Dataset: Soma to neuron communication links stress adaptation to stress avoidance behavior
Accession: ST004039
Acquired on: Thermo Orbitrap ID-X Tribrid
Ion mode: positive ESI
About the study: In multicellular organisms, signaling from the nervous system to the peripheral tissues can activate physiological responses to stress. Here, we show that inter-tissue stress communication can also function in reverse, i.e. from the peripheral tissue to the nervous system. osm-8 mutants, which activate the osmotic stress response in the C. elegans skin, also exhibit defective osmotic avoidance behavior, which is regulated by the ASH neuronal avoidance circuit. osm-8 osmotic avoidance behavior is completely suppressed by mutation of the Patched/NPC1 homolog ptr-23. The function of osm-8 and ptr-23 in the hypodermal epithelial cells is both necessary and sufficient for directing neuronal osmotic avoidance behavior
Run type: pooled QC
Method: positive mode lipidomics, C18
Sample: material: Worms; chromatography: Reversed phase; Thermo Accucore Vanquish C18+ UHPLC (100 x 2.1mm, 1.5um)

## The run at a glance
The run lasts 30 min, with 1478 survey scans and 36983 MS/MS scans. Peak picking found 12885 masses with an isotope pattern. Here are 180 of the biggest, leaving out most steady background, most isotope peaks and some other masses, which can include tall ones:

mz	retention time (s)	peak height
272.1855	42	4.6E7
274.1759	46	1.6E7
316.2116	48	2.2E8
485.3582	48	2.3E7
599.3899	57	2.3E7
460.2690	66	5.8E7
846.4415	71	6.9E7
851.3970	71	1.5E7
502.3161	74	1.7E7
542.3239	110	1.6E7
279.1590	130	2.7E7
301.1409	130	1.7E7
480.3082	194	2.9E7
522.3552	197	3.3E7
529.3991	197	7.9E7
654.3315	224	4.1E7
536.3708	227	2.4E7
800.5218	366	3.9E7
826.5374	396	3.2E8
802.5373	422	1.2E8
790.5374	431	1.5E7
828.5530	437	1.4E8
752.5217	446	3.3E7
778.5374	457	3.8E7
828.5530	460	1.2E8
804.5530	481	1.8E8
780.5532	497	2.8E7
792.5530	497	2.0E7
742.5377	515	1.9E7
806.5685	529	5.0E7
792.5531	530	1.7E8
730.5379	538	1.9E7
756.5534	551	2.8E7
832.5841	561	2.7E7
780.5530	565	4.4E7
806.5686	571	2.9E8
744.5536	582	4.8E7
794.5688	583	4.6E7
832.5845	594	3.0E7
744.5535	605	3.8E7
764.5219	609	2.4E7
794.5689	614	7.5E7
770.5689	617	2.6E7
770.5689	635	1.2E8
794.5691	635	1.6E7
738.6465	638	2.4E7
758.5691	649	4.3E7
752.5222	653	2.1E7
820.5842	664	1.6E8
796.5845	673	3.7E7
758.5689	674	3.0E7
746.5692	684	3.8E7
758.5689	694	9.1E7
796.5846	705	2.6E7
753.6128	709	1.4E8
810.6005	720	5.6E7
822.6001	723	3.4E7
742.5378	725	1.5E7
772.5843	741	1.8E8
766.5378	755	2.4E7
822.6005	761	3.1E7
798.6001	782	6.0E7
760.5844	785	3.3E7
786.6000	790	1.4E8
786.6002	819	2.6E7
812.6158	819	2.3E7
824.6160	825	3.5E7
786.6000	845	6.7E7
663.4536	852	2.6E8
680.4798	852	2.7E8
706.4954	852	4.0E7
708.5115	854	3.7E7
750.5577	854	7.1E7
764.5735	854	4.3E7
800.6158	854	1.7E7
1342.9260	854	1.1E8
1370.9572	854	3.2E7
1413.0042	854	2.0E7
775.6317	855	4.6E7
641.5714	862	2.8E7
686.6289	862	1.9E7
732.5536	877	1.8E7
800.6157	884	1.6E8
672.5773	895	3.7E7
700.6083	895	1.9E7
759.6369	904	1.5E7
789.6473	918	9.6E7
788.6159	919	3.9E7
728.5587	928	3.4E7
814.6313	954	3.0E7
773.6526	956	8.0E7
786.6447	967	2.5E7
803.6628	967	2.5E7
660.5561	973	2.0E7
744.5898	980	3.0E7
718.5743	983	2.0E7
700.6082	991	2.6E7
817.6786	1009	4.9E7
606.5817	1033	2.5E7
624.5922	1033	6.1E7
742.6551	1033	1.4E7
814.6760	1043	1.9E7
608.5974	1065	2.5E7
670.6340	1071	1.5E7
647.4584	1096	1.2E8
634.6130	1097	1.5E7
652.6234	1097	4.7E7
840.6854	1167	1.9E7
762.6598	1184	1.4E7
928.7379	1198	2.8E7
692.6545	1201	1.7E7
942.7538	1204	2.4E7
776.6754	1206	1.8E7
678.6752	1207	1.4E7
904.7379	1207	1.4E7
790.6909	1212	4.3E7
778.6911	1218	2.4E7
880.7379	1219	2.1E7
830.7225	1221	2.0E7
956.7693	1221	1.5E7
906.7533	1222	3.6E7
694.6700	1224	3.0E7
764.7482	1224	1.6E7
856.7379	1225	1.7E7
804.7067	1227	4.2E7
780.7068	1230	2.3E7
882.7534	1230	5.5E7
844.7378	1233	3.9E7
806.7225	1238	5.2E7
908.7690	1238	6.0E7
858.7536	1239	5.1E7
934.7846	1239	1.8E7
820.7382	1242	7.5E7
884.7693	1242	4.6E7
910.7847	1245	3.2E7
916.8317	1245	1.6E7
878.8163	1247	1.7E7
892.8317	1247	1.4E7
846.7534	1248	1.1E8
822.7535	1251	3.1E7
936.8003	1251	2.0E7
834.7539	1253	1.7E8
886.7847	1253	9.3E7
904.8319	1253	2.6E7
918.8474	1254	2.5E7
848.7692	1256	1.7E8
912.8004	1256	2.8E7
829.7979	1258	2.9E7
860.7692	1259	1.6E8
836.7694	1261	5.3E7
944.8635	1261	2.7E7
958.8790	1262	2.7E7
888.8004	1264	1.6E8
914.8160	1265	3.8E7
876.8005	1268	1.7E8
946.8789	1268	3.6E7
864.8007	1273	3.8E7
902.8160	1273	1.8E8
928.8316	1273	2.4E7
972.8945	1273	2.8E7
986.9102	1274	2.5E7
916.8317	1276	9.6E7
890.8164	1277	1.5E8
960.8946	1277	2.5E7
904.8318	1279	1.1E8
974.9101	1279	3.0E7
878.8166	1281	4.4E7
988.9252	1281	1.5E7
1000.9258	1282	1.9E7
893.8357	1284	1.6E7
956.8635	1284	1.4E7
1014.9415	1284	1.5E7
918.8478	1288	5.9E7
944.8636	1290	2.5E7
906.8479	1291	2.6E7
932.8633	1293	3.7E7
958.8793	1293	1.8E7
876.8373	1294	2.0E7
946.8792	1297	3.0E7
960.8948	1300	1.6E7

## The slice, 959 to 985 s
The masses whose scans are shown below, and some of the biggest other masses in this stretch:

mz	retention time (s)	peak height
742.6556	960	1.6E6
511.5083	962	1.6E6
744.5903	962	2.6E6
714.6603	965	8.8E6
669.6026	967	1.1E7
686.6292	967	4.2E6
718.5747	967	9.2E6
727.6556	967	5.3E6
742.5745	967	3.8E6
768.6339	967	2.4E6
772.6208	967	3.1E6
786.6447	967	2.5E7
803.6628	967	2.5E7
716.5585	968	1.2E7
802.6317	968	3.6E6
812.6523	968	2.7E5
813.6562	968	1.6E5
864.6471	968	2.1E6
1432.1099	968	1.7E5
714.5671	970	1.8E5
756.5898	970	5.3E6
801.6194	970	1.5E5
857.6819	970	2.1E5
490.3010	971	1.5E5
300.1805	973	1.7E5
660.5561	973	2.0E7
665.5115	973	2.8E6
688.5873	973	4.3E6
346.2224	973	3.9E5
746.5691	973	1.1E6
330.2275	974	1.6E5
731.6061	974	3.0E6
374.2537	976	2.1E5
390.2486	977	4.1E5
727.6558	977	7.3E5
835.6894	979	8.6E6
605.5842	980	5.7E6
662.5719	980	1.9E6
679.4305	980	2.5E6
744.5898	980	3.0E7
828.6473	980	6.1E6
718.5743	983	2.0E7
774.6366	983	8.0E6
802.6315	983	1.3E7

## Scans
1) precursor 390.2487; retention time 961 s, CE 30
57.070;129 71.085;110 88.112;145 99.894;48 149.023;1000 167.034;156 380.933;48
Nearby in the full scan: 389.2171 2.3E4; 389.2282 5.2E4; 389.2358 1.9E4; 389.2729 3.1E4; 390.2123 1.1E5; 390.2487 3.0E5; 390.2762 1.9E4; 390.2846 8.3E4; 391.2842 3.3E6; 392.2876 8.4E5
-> Low-mass fragments fit 88.112 C5H14N+, 71.085 C5H11+, 57.070 C4H9+.

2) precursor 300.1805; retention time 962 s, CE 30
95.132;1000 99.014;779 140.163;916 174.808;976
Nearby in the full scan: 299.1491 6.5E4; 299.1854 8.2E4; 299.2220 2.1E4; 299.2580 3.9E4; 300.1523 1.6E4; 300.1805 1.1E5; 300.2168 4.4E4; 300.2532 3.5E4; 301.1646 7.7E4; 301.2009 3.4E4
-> Ion formula probably C15H26NO5+. Another ion of the same compound would help confirm this. Some main peaks are unassigned, so the spectrum may be mixed. The spectrum may be mixed.

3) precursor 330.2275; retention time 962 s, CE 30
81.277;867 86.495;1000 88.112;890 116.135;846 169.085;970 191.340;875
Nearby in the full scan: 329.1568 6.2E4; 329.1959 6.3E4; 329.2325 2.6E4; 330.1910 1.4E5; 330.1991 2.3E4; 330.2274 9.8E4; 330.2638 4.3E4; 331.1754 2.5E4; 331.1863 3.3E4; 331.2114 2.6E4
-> Ion formula probably C17H32NO5+. This scan alone may not settle the call. Some main peaks are unassigned, so the spectrum may be mixed. The spectrum may be mixed.

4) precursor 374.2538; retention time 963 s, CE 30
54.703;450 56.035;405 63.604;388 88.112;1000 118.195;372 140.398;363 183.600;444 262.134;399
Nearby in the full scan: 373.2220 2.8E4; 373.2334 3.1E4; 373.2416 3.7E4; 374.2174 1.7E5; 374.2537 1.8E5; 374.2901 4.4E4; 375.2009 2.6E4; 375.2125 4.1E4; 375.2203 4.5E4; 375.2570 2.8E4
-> Ion formula probably C19H36NO6+. This scan alone may not settle the call. Some main peaks are unassigned, so the spectrum may be mixed. The spectrum may be mixed.

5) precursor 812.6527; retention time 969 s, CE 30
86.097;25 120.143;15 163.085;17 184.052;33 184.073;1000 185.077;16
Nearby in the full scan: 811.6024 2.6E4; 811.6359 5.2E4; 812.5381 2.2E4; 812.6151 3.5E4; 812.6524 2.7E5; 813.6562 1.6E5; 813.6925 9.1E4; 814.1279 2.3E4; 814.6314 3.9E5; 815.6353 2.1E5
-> Ion formula probably C47H91NO7P+.
Assigned peaks: 184.073 = C5H15NO4P+

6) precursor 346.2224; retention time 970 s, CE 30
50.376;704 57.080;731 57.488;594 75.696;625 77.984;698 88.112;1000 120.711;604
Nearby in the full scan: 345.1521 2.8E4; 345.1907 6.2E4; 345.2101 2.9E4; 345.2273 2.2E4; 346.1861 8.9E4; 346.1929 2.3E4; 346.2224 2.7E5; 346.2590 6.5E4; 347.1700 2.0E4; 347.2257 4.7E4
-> Ion formula probably C17H32NO6+. This scan alone may not settle the call. Some main peaks are unassigned, so the spectrum may be mixed.

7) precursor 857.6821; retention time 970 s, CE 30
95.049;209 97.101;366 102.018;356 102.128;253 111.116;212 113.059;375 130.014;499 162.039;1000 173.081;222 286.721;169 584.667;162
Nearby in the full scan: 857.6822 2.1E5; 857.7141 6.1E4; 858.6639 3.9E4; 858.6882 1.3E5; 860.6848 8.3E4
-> Low-mass fragments fit 173.081 C8H13O4+, 113.059 C6H9O2+, 111.116 C8H15+, 102.128 C6H16N+, 102.018 C3H4NO3+, 97.101 C7H13+, 95.049 C6H7O+.

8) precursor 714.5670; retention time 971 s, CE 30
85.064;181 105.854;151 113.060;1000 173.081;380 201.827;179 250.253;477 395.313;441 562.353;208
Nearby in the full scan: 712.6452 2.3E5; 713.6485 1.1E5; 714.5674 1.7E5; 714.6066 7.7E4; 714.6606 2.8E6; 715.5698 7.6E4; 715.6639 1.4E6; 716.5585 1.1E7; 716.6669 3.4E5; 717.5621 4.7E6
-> Low-mass fragments fit 173.081 C8H13O4+, 113.060 C6H9O2+, 85.064 C5H9O+. The spectrum may be mixed.

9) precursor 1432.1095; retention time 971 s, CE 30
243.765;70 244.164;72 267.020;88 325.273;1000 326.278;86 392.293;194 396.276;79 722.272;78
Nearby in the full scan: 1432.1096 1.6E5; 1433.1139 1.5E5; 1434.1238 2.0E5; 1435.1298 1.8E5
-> Ion formula probably C80H157N2O14P2+.
Assigned peaks: 392.293 = C27H38NO+; 325.273 = C20H37O3+; 267.020 = C15H8O3P+

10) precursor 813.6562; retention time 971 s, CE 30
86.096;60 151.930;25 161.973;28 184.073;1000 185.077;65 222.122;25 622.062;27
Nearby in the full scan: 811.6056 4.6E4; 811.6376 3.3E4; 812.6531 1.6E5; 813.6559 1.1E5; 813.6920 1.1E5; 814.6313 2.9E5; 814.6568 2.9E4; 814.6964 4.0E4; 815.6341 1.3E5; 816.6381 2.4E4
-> Ion formula probably C47H91NO7P+.

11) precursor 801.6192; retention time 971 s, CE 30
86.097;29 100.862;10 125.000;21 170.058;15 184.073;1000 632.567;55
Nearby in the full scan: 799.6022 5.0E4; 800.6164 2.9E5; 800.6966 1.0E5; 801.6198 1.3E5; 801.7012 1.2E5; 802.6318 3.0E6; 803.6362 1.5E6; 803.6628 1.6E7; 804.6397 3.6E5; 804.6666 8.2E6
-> [M+H]+ of C45H86NO8P; a weak lead is CCCCCC=CCC=CCCCCCCCC(=O)OC(COC(=O)CCCCCCCCCCCCCCCCCCC)COP(=O)(O)OCCN(C)C or something close to it. The selected precursor is its M+1 isotope peak.

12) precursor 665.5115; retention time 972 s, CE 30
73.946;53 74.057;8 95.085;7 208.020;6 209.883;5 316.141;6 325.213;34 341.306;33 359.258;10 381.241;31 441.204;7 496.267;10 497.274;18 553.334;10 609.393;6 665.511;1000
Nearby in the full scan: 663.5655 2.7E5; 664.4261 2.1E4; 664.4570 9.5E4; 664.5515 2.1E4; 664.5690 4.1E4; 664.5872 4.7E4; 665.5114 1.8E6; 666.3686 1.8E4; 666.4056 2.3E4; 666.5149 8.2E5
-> Ion formula C41H70NaO5+; adduct and structure open.

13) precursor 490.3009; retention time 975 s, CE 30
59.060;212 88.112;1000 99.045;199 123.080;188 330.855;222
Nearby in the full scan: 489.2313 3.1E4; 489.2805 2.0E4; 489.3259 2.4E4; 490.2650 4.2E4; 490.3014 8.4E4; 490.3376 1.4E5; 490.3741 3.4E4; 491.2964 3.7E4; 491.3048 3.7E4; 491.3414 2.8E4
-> Low-mass fragments fit 123.080 C8H11O+, 88.112 C5H14N+, 59.060 C2H7N2+. The spectrum may be mixed.

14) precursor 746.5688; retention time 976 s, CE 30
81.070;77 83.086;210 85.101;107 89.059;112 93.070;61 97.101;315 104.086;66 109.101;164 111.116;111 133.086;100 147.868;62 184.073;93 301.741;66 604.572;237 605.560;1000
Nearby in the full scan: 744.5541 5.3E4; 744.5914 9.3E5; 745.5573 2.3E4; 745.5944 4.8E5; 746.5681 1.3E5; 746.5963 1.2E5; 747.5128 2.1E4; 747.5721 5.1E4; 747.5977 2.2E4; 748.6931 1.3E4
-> Ion formula probably C41H81NO8P+.

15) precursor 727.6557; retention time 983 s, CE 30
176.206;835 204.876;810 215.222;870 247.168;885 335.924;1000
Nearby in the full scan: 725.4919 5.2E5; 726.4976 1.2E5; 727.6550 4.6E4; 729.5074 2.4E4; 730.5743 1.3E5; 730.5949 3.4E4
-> Ion formula probably C43H87N2O6+. Another ion of the same compound would help confirm this. Some main peaks are unassigned, so the spectrum may be mixed.

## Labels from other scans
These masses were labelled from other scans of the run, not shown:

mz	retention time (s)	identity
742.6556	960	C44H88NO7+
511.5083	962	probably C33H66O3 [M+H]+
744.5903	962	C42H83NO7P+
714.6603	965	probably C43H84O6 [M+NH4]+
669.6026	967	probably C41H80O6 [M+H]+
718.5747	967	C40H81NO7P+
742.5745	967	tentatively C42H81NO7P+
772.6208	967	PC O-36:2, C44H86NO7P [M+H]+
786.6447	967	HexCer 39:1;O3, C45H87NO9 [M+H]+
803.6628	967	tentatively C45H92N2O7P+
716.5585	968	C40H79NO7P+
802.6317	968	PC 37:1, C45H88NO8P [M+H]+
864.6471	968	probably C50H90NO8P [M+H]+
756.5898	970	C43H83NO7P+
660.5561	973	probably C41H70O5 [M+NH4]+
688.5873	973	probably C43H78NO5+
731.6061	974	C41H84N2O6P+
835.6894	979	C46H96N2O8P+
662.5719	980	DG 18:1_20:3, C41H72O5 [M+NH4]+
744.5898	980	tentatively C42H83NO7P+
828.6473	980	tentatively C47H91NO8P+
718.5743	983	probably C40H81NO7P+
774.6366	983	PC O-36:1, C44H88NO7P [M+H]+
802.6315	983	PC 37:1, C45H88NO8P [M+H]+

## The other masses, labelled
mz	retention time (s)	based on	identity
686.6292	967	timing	probably [M+NH4]+ of the molecule that gives 669.6026 (C41H80O6)
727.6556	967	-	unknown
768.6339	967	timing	probably [M+H-H2O]+ of the molecule that gives 786.6447 (HexCer 39:1;O3)
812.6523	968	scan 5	tentatively C47H91NO7P+
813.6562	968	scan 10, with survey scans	probably an isotope peak of 812.6523
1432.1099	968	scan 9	tentatively C80H157N2O14P2+
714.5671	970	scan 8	unknown
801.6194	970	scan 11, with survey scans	probably an isotope peak of 800.6166
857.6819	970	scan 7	unknown
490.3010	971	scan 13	unknown
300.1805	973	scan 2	tentatively C15H26NO5+ (the spectrum may be mixed)
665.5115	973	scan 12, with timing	probably [M+Na]+ of the molecule that gives 660.5561 (C41H70O5)
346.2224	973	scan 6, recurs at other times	tentatively C17H32NO6+ (the spectrum may be mixed) (perhaps background, or a peak's tail)
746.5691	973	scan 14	tentatively C41H81NO8P+
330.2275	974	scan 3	tentatively C17H32NO5+ (the spectrum may be mixed)
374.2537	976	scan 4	tentatively C19H36NO6+ (the spectrum may be mixed)
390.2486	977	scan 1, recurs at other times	unknown (perhaps background, or a peak's tail)
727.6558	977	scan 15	tentatively C43H87N2O6+ (the spectrum may be mixed)
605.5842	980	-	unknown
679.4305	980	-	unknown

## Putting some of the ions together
- At 967 s, 2 masses probably come from one molecule, HexCer 39:1;O3 (C45H87NO9): 786.6447 [M+H]+ and 768.6339 [M+H-H2O]+.
- At 967 s, 2 masses probably come from one molecule, C41H80O6: 669.6026 [M+H]+ and 686.6292 [M+NH4]+.
- At 973 s, 2 masses probably come from one molecule, C41H70O5: 660.5561 [M+NH4]+ and 665.5115 [M+Na]+.